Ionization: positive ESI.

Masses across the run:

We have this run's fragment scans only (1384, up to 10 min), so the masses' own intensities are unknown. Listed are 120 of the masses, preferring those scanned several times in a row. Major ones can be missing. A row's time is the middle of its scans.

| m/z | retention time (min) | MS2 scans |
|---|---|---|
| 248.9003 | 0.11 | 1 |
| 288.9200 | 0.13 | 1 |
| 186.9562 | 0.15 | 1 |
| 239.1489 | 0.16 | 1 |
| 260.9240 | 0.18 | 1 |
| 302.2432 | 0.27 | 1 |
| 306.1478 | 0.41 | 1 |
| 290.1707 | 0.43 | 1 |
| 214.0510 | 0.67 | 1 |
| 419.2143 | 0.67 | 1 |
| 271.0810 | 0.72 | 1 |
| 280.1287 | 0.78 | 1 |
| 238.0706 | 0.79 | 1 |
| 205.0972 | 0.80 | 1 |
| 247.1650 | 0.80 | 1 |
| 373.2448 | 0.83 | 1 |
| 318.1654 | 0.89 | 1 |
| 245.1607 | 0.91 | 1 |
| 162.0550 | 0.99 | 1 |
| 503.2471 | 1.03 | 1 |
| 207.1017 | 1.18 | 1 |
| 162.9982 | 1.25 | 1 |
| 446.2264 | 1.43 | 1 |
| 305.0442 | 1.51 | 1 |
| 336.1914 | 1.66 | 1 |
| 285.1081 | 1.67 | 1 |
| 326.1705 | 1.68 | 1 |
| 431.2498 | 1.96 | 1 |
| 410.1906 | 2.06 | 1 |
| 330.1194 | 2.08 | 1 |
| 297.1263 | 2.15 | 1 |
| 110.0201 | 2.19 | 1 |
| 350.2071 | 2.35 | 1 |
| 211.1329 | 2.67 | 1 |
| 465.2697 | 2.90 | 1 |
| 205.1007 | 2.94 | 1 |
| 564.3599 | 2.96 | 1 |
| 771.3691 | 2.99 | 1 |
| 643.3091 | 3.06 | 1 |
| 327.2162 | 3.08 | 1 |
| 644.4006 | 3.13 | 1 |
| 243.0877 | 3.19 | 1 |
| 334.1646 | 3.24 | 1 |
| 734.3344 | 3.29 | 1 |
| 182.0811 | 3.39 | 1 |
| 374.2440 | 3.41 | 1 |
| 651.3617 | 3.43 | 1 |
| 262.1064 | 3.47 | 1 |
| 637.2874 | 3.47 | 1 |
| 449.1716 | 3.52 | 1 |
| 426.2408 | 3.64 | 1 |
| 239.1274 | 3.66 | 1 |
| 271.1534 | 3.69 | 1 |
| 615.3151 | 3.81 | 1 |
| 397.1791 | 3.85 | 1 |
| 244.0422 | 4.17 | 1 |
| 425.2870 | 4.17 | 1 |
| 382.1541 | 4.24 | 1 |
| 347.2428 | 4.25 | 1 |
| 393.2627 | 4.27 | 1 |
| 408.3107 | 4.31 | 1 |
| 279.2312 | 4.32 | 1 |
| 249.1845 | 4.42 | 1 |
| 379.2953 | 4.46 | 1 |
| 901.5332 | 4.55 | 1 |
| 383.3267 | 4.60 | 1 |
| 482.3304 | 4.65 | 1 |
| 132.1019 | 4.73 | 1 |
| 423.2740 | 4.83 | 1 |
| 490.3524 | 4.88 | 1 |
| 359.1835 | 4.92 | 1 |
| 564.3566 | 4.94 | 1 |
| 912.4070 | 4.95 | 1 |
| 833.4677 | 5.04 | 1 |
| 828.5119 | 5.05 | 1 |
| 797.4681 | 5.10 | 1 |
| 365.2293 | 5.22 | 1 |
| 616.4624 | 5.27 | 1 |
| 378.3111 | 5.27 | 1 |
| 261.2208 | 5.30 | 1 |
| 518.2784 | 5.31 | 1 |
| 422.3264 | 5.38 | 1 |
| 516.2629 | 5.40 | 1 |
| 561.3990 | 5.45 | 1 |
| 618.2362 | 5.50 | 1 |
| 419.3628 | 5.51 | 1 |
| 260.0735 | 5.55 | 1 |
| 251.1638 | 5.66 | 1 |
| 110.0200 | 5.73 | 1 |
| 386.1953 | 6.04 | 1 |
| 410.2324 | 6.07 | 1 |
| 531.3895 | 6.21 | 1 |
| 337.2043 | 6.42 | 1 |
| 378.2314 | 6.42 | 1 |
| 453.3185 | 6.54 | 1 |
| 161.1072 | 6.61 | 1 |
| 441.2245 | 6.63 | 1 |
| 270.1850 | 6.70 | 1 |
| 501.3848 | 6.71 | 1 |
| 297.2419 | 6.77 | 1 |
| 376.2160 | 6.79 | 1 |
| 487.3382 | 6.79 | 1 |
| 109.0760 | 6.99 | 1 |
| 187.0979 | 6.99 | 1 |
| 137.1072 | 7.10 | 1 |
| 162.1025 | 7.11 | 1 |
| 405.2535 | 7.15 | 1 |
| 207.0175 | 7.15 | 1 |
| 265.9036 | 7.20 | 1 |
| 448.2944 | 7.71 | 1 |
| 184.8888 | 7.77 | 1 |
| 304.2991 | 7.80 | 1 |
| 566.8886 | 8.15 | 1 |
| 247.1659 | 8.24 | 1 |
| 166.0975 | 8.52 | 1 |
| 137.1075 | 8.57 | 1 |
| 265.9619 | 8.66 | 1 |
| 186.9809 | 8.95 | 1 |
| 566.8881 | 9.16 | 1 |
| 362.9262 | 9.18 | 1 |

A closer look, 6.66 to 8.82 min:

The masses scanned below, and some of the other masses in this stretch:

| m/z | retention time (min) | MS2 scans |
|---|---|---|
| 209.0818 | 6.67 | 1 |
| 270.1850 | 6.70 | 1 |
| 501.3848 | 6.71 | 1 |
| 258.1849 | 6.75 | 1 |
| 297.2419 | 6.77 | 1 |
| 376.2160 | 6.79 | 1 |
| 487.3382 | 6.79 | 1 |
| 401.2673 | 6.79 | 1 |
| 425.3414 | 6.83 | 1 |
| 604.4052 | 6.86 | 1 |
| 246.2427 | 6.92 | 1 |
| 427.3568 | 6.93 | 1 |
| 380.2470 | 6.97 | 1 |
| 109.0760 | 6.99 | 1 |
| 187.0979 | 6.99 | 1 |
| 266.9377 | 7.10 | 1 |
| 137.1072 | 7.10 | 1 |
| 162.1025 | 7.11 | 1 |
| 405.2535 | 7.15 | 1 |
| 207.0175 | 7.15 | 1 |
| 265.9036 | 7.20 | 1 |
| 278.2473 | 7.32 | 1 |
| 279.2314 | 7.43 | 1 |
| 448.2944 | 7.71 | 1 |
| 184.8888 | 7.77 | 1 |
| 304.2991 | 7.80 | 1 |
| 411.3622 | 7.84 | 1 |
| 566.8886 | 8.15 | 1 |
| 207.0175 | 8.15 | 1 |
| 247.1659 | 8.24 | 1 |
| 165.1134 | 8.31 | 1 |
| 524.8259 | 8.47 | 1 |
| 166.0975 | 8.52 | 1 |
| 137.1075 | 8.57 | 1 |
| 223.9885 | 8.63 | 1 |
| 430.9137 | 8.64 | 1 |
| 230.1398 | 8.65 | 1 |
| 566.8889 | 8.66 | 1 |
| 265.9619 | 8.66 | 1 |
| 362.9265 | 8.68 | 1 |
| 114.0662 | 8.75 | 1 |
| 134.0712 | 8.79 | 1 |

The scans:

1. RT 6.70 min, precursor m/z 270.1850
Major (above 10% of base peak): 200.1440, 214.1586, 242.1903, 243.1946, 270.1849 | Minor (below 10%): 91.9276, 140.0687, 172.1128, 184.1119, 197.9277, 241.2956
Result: Likely formula C18H23NO ([M+H]+, ion C18H24NO+). Estimated probability 0.81.
Peak assignments: m/z 172.1128 C12H14N+ (C6H10O lost); m/z 184.1119 C13H14N+ (C5H10O lost); m/z 200.1440 C14H18N+ (C4H6O lost); m/z 214.1586 C15H20N+ (C3H4O lost); m/z 242.1903 C17H24N+ (CO lost); m/z 270.1849 C18H24NO+ precursor

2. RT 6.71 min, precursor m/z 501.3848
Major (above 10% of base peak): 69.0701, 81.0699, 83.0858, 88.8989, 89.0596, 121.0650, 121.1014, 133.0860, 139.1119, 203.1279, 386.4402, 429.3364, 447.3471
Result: Small ions: 139.1119 C9H15O+, 121.1014 C9H13+, 121.0650 C8H9O+, 89.0596 C4H9O2+, 83.0858 C6H11+, 81.0699 C6H9+, 69.0701 C5H9+. Commonly read as 89.0596 (polyethylene glycol unit), though other structures fit.

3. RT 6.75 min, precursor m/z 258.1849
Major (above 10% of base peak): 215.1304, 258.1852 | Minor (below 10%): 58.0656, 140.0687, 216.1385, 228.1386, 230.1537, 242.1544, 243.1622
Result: Ion formula C17H24NO+; adduct and structure open. Estimated probability 0.95.
Peak assignments: m/z 58.0656 C3H8N+; m/z 215.1304 C14H17NO+•; m/z 216.1385 C14H18NO+ (C3H6 lost); m/z 228.1386 C15H18NO+ (C2H6 lost); m/z 230.1537 C15H20NO+ (C2H4 lost); m/z 242.1544 C16H20NO+ (CH4 lost); m/z 243.1622 C16H21NO+•; m/z 258.1852 C17H24NO+ precursor

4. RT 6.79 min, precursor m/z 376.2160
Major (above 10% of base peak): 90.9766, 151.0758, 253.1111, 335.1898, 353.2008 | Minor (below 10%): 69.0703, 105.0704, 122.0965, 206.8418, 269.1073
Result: Small ions: 122.0965 C8H12N+, 105.0704 C8H9+.

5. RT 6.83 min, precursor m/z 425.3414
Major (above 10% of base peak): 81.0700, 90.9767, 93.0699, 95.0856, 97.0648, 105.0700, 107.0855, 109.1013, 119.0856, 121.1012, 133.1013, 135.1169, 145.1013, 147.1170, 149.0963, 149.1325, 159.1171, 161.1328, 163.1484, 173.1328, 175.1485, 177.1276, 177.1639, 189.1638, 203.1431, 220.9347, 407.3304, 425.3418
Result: Ion formula C29H45O2+; adduct and structure open. Estimated probability 0.94.
Peak assignments: m/z 81.0700 C6H9+; m/z 93.0699 C7H9+; m/z 95.0856 C7H11+; m/z 97.0648 C6H9O+; m/z 105.0700 C8H9+; m/z 107.0855 C8H11+; m/z 109.1013 C8H13+; m/z 119.0856 C9H11+; m/z 121.1012 C9H13+; m/z 133.1013 C10H13+; m/z 135.1169 C10H15+; m/z 145.1013 C11H13+; m/z 147.1170 C11H15+; m/z 149.0963 C10H13O+; m/z 149.1325 C11H17+; m/z 159.1171 C12H15+; m/z 161.1328 C12H17+; m/z 163.1484 C12H19+; m/z 173.1328 C13H17+; m/z 175.1485 C13H19+; m/z 177.1276 C12H17O+; m/z 177.1639 C13H21+; m/z 189.1638 C14H21+; m/z 203.1431 C14H19O+; m/z 407.3304 C29H43O+ (H2O lost); m/z 425.3418 C29H45O2+ precursor

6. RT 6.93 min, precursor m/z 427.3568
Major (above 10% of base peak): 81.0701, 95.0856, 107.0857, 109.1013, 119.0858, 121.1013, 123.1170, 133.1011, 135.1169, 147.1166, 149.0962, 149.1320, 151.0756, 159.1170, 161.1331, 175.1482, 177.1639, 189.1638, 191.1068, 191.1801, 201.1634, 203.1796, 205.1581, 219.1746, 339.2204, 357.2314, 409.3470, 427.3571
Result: Ion formula C29H47O2+; adduct and structure open. Estimated probability 1.00.
Peak assignments: m/z 81.0701 C6H9+; m/z 95.0856 C7H11+; m/z 107.0857 C8H11+; m/z 109.1013 C8H13+; m/z 119.0858 C9H11+; m/z 121.1013 C9H13+; m/z 123.1170 C9H15+; m/z 133.1011 C10H13+; m/z 135.1169 C10H15+; m/z 147.1166 C11H15+; m/z 149.0962 C10H13O+; m/z 149.1320 C11H17+; m/z 151.0756 C9H11O2+; m/z 159.1170 C12H15+; m/z 161.1331 C12H17+; m/z 175.1482 C13H19+; m/z 177.1639 C13H21+; m/z 189.1638 C14H21+; m/z 191.1068 C12H15O2+; m/z 191.1801 C14H23+; m/z 201.1634 C15H21+; m/z 203.1796 C15H23+; m/z 205.1581 C14H21O+; m/z 219.1746 C15H23O+; m/z 409.3470 C29H45O+ (H2O lost); m/z 427.3571 C29H47O2+ precursor

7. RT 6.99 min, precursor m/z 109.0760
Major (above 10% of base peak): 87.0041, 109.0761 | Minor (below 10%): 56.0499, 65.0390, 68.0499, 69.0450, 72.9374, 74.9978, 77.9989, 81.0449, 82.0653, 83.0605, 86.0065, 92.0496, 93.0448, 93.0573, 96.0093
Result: Likely formula C6H8N2 ([M+H]+, ion C6H9N2+).

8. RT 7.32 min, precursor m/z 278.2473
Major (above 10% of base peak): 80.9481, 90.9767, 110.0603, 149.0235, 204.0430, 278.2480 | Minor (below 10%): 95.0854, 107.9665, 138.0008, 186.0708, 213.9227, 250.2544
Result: Tentative composition C18H32NO+. The call may need more than this one scan. Some main peaks are unassigned, so the spectrum may be mixed.

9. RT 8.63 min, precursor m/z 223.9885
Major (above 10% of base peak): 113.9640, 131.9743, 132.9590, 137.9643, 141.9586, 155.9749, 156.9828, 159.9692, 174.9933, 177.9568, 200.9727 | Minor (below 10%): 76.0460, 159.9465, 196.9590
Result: Reads as inorganic or metal-containing ion. Estimated probability 0.80.

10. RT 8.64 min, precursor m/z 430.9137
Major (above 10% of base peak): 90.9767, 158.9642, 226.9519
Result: Reads as salt cluster ion. Estimated probability 0.84.

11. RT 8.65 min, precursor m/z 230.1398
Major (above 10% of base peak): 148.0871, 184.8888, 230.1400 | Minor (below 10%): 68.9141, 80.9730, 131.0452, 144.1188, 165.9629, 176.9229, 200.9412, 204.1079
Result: Ion formula C12H16N5+; adduct and structure open. This scan alone may not settle the call.

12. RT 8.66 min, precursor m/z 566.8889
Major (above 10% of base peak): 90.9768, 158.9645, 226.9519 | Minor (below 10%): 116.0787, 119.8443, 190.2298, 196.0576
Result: Reads as salt cluster ion. Estimated probability 0.80.

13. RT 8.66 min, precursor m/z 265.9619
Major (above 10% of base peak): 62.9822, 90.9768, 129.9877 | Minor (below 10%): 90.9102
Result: Reads as inorganic or metal-containing ion. Estimated probability 0.80.

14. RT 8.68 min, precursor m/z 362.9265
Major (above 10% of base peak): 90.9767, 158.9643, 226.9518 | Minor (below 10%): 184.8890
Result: Reads as salt cluster ion. Estimated probability 0.94.

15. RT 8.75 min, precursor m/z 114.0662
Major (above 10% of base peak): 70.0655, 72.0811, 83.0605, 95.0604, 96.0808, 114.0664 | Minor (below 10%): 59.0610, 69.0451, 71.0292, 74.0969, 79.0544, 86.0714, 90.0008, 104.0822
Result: Tentative composition C4H8N3O+.

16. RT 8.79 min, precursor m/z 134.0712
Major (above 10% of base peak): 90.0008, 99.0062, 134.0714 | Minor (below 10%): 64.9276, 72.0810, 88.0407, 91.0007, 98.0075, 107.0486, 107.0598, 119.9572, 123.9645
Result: Tentative composition C7H8N3+. This scan alone may not settle the call.

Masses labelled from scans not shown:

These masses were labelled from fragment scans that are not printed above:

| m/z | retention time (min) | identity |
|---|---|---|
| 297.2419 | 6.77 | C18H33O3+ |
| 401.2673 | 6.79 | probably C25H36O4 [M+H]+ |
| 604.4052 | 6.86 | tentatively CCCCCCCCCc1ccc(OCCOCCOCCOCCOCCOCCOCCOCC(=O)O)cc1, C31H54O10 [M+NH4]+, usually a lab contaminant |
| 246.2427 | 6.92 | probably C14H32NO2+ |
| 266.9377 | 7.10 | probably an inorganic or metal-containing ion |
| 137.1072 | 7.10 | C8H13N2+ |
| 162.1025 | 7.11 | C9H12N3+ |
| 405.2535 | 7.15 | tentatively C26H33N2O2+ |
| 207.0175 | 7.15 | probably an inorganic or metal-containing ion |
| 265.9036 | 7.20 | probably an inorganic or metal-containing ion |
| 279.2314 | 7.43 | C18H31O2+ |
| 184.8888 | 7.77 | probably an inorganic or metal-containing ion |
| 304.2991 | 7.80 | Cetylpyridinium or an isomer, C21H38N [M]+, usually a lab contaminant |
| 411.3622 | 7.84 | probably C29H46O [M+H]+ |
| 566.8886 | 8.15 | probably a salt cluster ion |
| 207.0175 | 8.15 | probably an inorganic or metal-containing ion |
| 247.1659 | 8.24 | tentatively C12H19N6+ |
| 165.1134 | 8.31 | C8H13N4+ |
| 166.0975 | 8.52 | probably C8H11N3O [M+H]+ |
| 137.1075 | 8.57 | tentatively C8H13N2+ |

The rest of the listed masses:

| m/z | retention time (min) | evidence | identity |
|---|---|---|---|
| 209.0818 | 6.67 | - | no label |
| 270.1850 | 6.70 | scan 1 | probably C18H23NO [M+H]+ |
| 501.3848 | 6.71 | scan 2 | no label |
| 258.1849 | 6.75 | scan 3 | C17H24NO+ |
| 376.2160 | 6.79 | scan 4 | no label |
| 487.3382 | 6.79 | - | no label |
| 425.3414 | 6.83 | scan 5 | C29H45O2+ |
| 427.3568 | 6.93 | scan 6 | C29H47O2+ |
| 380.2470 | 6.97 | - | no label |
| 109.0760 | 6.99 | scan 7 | probably C6H8N2 [M+H]+ |
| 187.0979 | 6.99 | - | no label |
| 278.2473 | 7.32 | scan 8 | tentatively C18H32NO+ (the spectrum may be mixed) |
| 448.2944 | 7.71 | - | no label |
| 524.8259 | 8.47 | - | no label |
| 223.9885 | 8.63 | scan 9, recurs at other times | probably an inorganic or metal-containing ion (perhaps background, or a peak's tail) |
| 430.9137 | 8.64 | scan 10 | probably a salt cluster ion |
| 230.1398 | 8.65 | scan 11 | probably C12H16N5+ |
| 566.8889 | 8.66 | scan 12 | probably a salt cluster ion |
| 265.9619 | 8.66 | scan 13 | probably an inorganic or metal-containing ion |
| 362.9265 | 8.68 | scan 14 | probably a salt cluster ion |
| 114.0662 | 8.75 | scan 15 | tentatively C4H8N3O+ |
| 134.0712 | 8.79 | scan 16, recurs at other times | tentatively C7H8N3+ (perhaps background, or a peak's tail) |